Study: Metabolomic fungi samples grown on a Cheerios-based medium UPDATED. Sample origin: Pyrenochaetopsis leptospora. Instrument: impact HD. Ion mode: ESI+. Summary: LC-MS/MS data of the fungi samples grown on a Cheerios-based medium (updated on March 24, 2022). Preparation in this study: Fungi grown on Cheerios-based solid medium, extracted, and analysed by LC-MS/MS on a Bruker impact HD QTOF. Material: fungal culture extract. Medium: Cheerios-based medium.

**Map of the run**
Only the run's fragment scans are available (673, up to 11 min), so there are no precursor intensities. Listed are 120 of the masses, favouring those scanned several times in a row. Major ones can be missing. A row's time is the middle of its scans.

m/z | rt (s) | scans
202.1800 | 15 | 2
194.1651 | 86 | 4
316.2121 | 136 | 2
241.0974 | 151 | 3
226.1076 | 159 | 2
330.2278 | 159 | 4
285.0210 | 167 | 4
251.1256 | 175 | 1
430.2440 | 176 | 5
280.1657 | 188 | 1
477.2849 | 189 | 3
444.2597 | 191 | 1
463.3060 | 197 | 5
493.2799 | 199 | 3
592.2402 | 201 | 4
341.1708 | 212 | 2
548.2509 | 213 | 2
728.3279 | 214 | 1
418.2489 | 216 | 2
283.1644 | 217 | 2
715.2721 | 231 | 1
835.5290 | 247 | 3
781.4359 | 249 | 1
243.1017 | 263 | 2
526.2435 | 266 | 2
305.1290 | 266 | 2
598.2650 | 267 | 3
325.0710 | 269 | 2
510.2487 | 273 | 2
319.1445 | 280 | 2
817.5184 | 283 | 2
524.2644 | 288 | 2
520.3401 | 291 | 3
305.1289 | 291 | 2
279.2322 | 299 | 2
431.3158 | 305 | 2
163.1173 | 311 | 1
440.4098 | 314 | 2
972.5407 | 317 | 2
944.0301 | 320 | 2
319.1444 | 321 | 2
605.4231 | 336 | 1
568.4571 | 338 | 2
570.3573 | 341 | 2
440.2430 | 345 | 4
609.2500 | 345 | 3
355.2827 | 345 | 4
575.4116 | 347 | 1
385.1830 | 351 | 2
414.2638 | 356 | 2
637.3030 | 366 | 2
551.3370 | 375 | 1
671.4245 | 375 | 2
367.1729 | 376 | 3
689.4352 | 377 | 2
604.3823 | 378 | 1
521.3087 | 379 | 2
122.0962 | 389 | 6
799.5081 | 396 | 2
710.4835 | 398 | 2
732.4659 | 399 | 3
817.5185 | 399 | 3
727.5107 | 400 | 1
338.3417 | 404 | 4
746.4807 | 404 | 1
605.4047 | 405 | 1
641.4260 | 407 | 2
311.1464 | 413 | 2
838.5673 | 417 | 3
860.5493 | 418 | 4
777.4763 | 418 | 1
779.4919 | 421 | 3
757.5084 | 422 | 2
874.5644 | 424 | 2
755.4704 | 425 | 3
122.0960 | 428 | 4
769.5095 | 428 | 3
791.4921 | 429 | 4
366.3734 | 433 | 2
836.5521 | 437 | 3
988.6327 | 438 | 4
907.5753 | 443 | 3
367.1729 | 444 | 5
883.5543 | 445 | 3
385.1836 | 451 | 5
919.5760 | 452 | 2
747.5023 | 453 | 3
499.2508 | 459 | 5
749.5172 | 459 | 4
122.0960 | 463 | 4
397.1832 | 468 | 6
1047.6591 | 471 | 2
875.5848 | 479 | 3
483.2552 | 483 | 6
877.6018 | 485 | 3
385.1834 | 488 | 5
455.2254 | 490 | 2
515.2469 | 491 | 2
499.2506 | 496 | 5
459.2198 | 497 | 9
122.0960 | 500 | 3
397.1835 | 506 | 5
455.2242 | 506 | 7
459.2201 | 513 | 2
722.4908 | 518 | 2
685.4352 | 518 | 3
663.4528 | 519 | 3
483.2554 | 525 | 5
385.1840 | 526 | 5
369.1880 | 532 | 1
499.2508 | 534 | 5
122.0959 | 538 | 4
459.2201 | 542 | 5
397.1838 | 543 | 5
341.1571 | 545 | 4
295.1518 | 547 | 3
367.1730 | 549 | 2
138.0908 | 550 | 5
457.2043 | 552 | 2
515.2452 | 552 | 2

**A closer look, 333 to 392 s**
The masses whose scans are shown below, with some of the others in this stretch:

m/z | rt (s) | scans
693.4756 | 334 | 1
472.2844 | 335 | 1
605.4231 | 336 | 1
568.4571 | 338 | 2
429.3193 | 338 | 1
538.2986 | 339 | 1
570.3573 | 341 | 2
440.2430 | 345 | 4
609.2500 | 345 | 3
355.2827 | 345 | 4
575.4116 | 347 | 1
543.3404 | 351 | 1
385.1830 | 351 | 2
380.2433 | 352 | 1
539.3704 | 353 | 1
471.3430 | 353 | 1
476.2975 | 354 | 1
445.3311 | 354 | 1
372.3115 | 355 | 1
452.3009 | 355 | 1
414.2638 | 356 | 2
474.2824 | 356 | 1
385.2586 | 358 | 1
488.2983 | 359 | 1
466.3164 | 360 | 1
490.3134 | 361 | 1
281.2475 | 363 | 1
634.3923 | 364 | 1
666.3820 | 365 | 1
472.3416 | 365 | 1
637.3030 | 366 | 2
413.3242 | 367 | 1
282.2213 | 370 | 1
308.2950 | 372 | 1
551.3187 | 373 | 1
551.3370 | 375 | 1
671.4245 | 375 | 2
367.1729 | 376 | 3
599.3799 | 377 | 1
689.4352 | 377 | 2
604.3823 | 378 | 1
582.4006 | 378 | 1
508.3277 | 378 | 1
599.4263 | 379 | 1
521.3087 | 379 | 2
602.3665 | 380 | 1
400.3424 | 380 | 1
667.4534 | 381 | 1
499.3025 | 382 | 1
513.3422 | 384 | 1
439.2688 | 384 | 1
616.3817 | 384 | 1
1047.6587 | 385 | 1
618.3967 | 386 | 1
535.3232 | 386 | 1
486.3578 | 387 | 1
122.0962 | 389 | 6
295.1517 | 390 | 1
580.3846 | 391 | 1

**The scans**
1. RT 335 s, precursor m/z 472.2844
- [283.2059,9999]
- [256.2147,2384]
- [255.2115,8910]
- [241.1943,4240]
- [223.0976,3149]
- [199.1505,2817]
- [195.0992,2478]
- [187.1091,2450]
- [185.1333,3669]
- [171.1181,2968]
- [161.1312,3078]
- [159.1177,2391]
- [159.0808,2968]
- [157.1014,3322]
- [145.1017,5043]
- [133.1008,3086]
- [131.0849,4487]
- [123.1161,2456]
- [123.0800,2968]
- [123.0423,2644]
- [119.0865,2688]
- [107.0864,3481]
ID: Fragments with one fitting formula: 157.1014 C12H13+, 133.1008 C10H13+, 131.0849 C10H11+, 123.1161 C9H15+.

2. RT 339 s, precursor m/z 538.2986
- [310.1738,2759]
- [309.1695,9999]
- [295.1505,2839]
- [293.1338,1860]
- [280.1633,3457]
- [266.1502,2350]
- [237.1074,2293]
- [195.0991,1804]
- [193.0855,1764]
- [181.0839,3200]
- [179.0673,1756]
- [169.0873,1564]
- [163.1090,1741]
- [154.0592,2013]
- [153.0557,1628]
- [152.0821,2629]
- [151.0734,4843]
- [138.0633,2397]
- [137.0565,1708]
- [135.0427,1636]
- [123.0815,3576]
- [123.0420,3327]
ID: Unassigned.

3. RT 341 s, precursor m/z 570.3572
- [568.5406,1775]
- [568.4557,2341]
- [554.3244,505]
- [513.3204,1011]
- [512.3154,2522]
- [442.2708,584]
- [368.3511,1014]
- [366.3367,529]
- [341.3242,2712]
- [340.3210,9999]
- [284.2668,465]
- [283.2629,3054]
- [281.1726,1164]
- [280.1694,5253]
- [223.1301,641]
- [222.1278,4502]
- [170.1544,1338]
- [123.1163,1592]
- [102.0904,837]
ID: Fragments with one fitting formula: 170.1544 C10H20NO+, 123.1163 C9H15+.

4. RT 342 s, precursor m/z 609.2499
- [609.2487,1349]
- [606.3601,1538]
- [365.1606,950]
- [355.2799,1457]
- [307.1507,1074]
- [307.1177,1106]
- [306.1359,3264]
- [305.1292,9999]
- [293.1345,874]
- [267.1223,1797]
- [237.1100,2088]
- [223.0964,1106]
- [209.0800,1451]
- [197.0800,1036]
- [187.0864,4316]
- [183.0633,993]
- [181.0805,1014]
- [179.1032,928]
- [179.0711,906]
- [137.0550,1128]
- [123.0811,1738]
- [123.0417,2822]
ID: Tentative composition C38H33N4O4+. A better scan would help confirm this. (p = 0.77).
Assigned peaks:
137.0550 C3H9N2O4+
179.1032 C6H15N2O4+
187.0864 C11H11N2O+
197.0800 C10H13O4+
209.0800 C11H13O4+
223.0964 C12H15O4+
237.1100 C11H15N3O3+•
267.1223 C12H17N3O4+•
305.1292 C19H17N2O2+
306.1359 C19H18N2O2+•
307.1177 C17H15N4O2+
365.1606 C20H21N4O3+
609.2487 C38H33N4O4+ (precursor)

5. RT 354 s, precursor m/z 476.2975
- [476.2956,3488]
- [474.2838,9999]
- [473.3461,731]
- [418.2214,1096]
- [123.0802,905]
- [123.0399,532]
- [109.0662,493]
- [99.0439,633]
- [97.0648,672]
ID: Tentative composition C25H43NNaO6+. A better scan would help confirm this.

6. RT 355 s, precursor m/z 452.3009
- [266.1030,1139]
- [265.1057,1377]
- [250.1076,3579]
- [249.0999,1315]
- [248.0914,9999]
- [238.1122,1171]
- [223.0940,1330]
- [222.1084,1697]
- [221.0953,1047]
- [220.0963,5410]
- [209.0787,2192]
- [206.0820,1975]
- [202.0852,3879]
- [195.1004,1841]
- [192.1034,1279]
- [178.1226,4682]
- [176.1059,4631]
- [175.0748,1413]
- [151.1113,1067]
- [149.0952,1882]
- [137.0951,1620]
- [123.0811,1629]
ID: Tentative composition C25H42NO6+. (p = 0.69).
Assigned peaks:
137.0951 C9H13O+
149.0952 C10H13O+
151.1113 C10H15O+
175.0748 C11H11O2+
176.1059 C11H14NO+
178.1226 C11H16NO+
195.1004 C11H15O3+
202.0852 C12H12NO2+
220.0963 C12H14NO3+
221.0953 C16H13O+
248.0914 C13H14NO4+
249.0999 C13H15NO4+•
250.1076 C13H16NO4+
265.1057 C14H17O5+ (C11H25NO lost)
266.1030 C13H16NO5+ (C12H26O lost)

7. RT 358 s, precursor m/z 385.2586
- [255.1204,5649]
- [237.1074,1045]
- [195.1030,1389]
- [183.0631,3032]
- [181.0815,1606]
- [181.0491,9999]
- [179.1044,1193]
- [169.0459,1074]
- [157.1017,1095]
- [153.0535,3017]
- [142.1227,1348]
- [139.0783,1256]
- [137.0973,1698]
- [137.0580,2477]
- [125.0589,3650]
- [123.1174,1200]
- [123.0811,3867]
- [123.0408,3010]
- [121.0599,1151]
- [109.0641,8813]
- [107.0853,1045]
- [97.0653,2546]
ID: Likely formula C21H36O6 ([M+H]+, ion C21H37O6+). A better scan would help confirm this. (p = 0.90).
Assigned peaks:
97.0653 C6H9O+
107.0853 C8H11+
109.0641 C7H9O+
123.1174 C9H15+
125.0589 C7H9O2+
153.0535 C8H9O3+
157.1017 C12H13+
181.0491 C9H9O4+
Chance of each structure for C21H36O6 [M+H]+:
tributyl cyclohexane-1,2,3-tricarboxylate, CCCCOC(=O)C1CCCC(C(=O)OCCCC)C1C(=O)OCCCC 0.20
tributyl cyclohexane-1,2,4-tricarboxylate, CCCCOC(=O)C1CCC(C(=O)OCCCC)C(C(=O)OCCCC)C1 0.13
tris(2-methylpropyl) cyclohexane-1,2,3-tricarboxylate, CC(C)COC(=O)C1CCCC(C(=O)OCC(C)C)C1C(=O)OCC(C)C 0.08
tributyl cyclohexane-1,3,5-tricarboxylate, CCCCOC(=O)C1CC(C(=O)OCCCC)CC(C(=O)OCCCC)C1 0.06
tris(2-methylpropyl) cyclohexane-1,2,4-tricarboxylate, CC(C)COC(=O)C1CCC(C(=O)OCC(C)C)C(C(=O)OCC(C)C)C1 0.05
other 0.48

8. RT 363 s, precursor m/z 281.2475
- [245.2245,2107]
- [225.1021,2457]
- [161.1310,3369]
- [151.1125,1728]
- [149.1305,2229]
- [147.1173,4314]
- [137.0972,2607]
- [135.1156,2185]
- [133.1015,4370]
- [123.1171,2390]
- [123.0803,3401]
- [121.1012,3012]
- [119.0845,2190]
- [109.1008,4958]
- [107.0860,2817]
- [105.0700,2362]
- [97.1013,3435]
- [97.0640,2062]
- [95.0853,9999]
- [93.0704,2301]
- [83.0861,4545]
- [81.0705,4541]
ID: The ion is C18H33O2+. (p = 1.00). Class: Fatty Acyls.
Assigned peaks:
81.0705 C6H9+
83.0861 C6H11+ (C12H22O2 lost)
93.0704 C7H9+ (C11H24O2 lost)
95.0853 C7H11+ (C11H22O2 lost)
97.0640 C6H9O+ (C12H24O lost)
97.1013 C7H13+ (C11H20O2 lost)
105.0700 C8H9+
107.0860 C8H11+ (C10H22O2 lost)
109.1008 C8H13+ (C10H20O2 lost)
119.0845 C9H11+
121.1012 C9H13+ (C9H20O2 lost)
123.1171 C9H15+ (C9H18O2 lost)
133.1015 C10H13+
147.1173 C11H15+
151.1125 C10H15O+ (C8H18O lost)

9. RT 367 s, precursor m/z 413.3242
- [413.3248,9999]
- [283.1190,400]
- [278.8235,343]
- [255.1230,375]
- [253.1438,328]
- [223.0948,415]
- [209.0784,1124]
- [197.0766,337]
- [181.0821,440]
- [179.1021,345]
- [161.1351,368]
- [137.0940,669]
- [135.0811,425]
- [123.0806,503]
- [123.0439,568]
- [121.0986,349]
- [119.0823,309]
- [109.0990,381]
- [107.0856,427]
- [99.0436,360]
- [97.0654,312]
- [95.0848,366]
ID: Fragments with one fitting formula: 107.0856 C8H11+, 97.0654 C6H9O+, 95.0848 C7H11+.

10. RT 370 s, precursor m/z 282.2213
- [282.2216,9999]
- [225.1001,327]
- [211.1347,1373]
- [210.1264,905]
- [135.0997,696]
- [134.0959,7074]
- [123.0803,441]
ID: Likely formula C20H27N ([M+H]+, ion C20H28N+). A better scan would help confirm this. (p = 0.83).
Assigned peaks:
134.0959 C9H12N+ (C11H16 lost)
211.1347 C15H17N+•
282.2216 C20H28N+ (precursor)
Chance of each structure for C20H27N [M+H]+:
DBDPA, CC(C)(C)c1ccc(Nc2ccc(C(C)(C)C)cc2)cc1 0.36
N-phenyl-4-(2,4,4-trimethylpentan-2-yl)aniline, CC(C)(C)CC(C)(C)c1ccc(Nc2ccccc2)cc1 0.20
other 0.44

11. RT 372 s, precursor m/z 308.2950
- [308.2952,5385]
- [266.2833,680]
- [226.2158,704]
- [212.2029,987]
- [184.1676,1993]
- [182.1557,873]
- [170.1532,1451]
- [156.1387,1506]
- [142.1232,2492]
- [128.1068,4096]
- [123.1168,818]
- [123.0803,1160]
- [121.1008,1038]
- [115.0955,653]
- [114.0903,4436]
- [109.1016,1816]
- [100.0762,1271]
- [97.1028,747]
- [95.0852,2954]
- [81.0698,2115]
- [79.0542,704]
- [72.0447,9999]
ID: Tentatively the lipid FA 18:2 amide of dimethylamine (C20H37NO, [M+H]+). (p = 0.58).
Assigned peaks:
72.0447 C3H6NO+
79.0542 C6H7+
81.0698 C6H9+
95.0852 C7H11+
100.0762 C5H10NO+
109.1016 C8H13+ (C12H25NO lost)
114.0903 C6H12NO+ (C14H26 lost)
121.1008 C9H13+ (C11H25NO lost)
123.1168 C9H15+ (C11H23NO lost)
128.1068 C7H14NO+ (C13H24 lost)
142.1232 C8H16NO+ (C12H22 lost)
156.1387 C9H18NO+ (C11H20 lost)
170.1532 C10H20NO+ (C10H18 lost)
226.2158 C14H28NO+ (C6H10 lost)
266.2833 C18H36N+ (C2H2O lost)
308.2952 C20H38NO+ (precursor)

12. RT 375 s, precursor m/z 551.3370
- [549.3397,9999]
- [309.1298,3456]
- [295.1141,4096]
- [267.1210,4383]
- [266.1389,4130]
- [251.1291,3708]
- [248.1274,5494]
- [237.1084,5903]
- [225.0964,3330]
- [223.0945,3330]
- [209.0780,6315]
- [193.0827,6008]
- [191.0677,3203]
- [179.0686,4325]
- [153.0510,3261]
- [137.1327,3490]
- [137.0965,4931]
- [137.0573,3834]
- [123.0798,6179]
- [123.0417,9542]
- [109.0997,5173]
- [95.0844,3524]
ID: The ion is C34H47O6+. A better scan would help confirm this.

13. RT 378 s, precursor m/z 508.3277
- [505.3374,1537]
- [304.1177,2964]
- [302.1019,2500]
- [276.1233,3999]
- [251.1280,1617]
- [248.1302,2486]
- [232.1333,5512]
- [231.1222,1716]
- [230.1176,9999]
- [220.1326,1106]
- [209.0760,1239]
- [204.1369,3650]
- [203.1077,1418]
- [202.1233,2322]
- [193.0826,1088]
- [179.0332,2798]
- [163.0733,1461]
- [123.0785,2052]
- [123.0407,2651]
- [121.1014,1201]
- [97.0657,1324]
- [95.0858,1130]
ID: Tentative composition C28H46NO7+. A better scan would help confirm this. (p = 0.73).
Assigned peaks:
95.0858 C7H11+
97.0657 C6H9O+
121.1014 C9H13+
179.0332 C9H7O4+
202.1233 C13H16NO+
220.1326 C13H18NO2+
230.1176 C14H16NO2+
232.1333 C14H18NO2+
251.1280 C14H19O4+
276.1233 C15H18NO4+

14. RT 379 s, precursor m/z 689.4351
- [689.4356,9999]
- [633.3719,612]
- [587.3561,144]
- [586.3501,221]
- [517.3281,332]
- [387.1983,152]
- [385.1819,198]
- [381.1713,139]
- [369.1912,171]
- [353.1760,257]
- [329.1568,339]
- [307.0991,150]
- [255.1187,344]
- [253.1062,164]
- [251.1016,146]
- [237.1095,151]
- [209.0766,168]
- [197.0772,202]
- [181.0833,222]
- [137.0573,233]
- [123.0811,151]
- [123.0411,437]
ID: Neutral losses: C4H8 to 633.3719.

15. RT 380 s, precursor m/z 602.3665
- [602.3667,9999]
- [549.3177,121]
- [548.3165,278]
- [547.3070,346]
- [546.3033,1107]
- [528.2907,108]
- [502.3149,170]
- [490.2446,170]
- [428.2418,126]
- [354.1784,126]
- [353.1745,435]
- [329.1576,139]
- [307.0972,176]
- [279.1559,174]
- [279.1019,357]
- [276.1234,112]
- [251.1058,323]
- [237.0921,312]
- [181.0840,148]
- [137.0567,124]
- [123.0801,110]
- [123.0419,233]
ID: Neutral losses: C4H8 to 546.3033.

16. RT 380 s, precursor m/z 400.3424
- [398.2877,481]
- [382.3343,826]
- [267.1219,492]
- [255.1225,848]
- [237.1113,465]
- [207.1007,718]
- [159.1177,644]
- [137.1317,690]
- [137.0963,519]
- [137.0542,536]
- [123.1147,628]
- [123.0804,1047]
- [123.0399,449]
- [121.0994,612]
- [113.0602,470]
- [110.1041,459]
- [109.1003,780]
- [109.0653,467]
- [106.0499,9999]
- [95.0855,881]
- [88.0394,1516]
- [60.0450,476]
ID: The ion is C23H46NO4+. (p = 1.00). Class: Carboxylic acids and derivatives.
Assigned peaks:
60.0450 C2H6NO+
88.0394 C3H6NO2+
95.0855 C7H11+
106.0499 C3H8NO3+
109.0653 C7H9O+
109.1003 C8H13+
113.0602 C6H9O2+
137.0963 C9H13O+
137.1317 C10H17+

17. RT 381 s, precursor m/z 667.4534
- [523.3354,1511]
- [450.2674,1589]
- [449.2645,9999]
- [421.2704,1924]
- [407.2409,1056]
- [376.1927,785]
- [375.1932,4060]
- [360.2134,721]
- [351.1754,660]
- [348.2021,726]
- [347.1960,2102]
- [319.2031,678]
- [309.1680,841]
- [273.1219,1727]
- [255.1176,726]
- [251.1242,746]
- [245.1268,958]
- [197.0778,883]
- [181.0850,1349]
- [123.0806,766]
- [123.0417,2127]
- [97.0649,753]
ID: Fragments with one fitting formula: 97.0649 C6H9O+.

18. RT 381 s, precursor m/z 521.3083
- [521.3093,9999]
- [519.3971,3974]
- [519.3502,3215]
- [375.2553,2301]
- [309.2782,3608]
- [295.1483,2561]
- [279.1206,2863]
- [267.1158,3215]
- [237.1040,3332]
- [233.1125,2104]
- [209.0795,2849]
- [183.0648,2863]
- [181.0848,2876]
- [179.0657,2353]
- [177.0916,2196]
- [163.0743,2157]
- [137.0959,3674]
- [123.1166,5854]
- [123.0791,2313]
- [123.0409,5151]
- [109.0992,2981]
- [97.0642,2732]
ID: Likely formula C27H46O8 ([M+Na]+, ion C27H46NaO8+). A better scan would help confirm this. (p = 0.78).
Assigned peaks:
97.0642 C6H9O+
123.1166 C9H15+
137.0959 C9H13O+
163.0743 C10H11O2+
177.0916 C11H13O2+
181.0848 C10H13O3+
183.0648 C9H11O4+
279.1206 C13H20NaO5+
309.2782 C20H37O2+
521.3093 C27H46NaO8+ (precursor)

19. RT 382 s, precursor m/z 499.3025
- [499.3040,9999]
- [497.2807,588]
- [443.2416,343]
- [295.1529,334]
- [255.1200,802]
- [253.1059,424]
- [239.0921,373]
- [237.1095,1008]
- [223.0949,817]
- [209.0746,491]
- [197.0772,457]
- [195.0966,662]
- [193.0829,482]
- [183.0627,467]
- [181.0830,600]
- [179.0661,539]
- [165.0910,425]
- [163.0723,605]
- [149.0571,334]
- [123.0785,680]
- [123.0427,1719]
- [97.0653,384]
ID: Tentative composition C28H44NaO6+. A better scan would help confirm this. (p = 0.71).
Assigned peaks:
97.0653 C6H9O+
149.0571 C7H10NaO2+
163.0723 C8H12NaO2+
165.0910 C10H13O2+
181.0830 C8H14NaO3+
183.0627 C7H12NaO4+
193.0829 C9H14NaO3+
237.1095 C11H18NaO4+
239.0921 C12H15O5+
253.1059 C13H17O5+
255.1200 C11H20NaO5+
295.1529 C16H23O5+
443.2416 C24H36NaO6+ (C4H8 lost)
499.3040 C28H44NaO6+ (precursor)

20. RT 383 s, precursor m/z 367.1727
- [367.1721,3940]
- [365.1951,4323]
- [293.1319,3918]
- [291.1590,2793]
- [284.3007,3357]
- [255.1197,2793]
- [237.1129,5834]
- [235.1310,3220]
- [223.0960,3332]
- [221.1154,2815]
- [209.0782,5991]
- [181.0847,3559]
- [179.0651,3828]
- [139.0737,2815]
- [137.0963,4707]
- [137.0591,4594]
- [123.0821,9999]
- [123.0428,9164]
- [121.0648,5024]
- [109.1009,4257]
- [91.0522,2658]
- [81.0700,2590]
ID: Tentative composition C17H28NaO7+. The call may need more than this one scan.

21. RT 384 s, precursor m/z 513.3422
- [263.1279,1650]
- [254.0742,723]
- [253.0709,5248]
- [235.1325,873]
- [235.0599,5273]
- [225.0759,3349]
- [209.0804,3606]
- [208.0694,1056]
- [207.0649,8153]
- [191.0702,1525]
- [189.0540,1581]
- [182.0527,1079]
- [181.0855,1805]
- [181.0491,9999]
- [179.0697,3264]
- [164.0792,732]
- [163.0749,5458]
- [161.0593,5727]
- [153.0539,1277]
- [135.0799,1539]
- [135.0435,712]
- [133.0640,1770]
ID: Likely formula C28H48O8 ([M+H]+, ion C28H49O8+). (p = 0.86).
Assigned peaks:
133.0640 C9H9O+
135.0435 C8H7O2+
135.0799 C9H11O+
153.0539 C8H9O3+
161.0593 C10H9O2+
163.0749 C10H11O2+
179.0697 C10H11O3+
181.0491 C9H9O4+
181.0855 C10H13O3+
189.0540 C11H9O3+
191.0702 C11H11O3+
207.0649 C11H11O4+
209.0804 C11H13O4+
225.0759 C11H13O5+
235.0599 C12H11O5+
235.1325 C14H19O3+
253.0709 C12H13O6+
263.1279 C15H19O4+

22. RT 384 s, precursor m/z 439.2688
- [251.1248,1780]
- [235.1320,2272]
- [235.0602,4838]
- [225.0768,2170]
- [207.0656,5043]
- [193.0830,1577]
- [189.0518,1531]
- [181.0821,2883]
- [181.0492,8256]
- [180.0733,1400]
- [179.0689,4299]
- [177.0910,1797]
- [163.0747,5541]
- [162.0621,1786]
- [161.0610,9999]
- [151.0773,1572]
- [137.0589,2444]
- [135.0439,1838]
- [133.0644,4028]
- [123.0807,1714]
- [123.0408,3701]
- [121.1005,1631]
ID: Likely formula C24H38O7 ([M+H]+, ion C24H39O7+). (p = 0.76).
Assigned peaks:
121.1005 C9H13+
133.0644 C9H9O+
135.0439 C8H7O2+
137.0589 C8H9O2+
163.0747 C10H11O2+
177.0910 C11H13O2+
181.0492 C9H9O4+
207.0656 C11H11O4+
235.0602 C12H11O5+
235.1320 C14H19O3+

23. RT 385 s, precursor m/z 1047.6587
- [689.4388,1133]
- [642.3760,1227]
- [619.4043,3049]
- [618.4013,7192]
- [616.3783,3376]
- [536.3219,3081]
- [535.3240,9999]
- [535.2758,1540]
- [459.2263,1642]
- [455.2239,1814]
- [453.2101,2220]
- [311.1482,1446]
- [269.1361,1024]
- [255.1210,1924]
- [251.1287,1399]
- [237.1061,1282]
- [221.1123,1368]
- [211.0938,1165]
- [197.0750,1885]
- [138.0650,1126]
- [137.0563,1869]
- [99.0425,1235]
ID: Appears at about the same time as scan 21, and together they fit one molecule, C28H48O8, as [M+H]+ there and [2M+Na]+ here. That would make the ion C56H96NaO16+.

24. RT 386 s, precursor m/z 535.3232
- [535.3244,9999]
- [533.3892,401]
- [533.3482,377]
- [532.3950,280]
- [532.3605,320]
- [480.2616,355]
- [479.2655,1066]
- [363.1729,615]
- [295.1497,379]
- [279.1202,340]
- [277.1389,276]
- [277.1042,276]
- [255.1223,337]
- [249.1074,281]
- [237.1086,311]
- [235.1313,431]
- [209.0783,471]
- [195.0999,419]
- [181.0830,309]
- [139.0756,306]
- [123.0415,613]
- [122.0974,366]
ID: Comes out with scan 21, and the two masses fit one molecule, C28H48O8, as [M+H]+ there and [M+Na]+ here. The ion is then C28H48NaO8+.

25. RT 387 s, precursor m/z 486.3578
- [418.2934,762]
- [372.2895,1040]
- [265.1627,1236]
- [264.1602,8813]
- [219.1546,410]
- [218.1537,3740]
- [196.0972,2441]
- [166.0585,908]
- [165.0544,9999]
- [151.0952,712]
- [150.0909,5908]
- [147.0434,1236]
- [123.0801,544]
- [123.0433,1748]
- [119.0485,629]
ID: Likely Melearoride A, CCCCCC1CCC(C)CCCCC(=O)N(C)C(Cc2ccc(OCC=C(C)C)cc2)C(=O)O1 (C30H47NO4, [M+H]+). (p = 0.73).
Assigned peaks:
119.0485 C8H7O+
147.0434 C9H7O2+
150.0909 C9H12NO+
165.0544 C9H9O3+
196.0972 C10H14NO3+
218.1537 C14H20NO+
264.1602 C15H22NO3+
372.2895 C24H38NO2+ (C6H10O2 lost)
418.2934 C25H40NO4+ (C5H8 lost)
Chance of each structure for C30H47NO4 [M+H]+:
Melearoride A, CCCCCC1CCC(C)CCCCC(=O)N(C)C(Cc2ccc(OCC=C(C)C)cc2)C(=O)O1 0.73
other 0.27

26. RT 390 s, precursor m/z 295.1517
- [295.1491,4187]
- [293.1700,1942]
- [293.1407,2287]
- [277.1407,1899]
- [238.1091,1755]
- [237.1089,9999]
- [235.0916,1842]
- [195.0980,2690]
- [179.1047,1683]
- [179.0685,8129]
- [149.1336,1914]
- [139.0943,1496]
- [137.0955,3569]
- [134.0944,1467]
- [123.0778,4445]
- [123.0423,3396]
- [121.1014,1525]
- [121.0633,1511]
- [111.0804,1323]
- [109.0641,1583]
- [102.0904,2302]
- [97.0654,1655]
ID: Neutral losses: H2O to 277.1407. Fragments with one fitting formula: 121.1014 C9H13+, 111.0804 C7H11O+.

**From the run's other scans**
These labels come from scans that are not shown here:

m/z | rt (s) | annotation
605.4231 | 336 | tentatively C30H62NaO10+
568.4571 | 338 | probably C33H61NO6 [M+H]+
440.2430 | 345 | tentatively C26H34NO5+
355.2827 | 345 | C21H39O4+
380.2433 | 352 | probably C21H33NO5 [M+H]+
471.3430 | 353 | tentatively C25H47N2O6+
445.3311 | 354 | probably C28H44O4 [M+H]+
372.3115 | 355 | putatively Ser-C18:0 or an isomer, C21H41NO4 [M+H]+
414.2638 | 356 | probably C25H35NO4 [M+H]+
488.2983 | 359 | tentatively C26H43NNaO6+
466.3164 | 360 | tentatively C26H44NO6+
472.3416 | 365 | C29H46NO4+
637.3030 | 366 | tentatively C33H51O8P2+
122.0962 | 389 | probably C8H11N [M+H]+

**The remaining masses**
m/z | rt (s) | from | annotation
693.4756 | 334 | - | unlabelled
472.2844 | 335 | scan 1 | unlabelled
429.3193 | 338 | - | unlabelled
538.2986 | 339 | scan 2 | unlabelled
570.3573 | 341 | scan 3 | unlabelled
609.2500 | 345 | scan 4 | tentatively C38H33N4O4+
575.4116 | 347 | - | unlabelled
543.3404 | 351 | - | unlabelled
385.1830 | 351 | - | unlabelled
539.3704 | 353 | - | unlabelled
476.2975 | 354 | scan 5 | tentatively C25H43NNaO6+
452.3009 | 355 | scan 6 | tentatively C25H42NO6+
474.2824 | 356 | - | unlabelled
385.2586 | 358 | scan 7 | probably C21H36O6 [M+H]+
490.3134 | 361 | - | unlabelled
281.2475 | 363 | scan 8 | C18H33O2+
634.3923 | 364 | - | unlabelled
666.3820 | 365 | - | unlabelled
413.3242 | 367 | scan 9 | unlabelled
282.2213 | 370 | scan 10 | probably C20H27N [M+H]+
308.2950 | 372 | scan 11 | tentatively FA 18:2 amide of dimethylamine, C20H37NO [M+H]+
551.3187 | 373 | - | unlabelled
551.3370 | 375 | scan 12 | probably C34H47O6+
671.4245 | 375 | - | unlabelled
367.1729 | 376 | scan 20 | tentatively C17H28NaO7+
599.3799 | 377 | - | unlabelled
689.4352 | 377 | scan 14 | unlabelled
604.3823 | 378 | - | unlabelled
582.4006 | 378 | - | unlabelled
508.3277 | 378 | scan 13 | tentatively C28H46NO7+
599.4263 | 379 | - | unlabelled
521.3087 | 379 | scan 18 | probably C27H46O8 [M+Na]+
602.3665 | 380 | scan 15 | unlabelled
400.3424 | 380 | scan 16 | C23H46NO4+
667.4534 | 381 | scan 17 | unlabelled
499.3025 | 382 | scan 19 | tentatively C28H44NaO6+
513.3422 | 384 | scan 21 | probably C28H48O8 [M+H]+
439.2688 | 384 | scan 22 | probably C24H38O7 [M+H]+
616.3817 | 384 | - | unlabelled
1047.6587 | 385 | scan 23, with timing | probably [2M+Na]+ of the molecule that gives 513.3422 (C28H48O8)
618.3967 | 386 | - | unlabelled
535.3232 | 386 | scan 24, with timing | probably [M+Na]+ of the molecule that gives 513.3422 (C28H48O8)
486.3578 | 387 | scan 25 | likely Melearoride A, C30H47NO4 [M+H]+
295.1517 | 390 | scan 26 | unlabelled
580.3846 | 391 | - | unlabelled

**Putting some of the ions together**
- At 384 s, 3 masses probably come from one molecule, C28H48O8: 513.3422 [M+H]+, 535.3232 [M+Na]+ and 1047.6587 [2M+Na]+.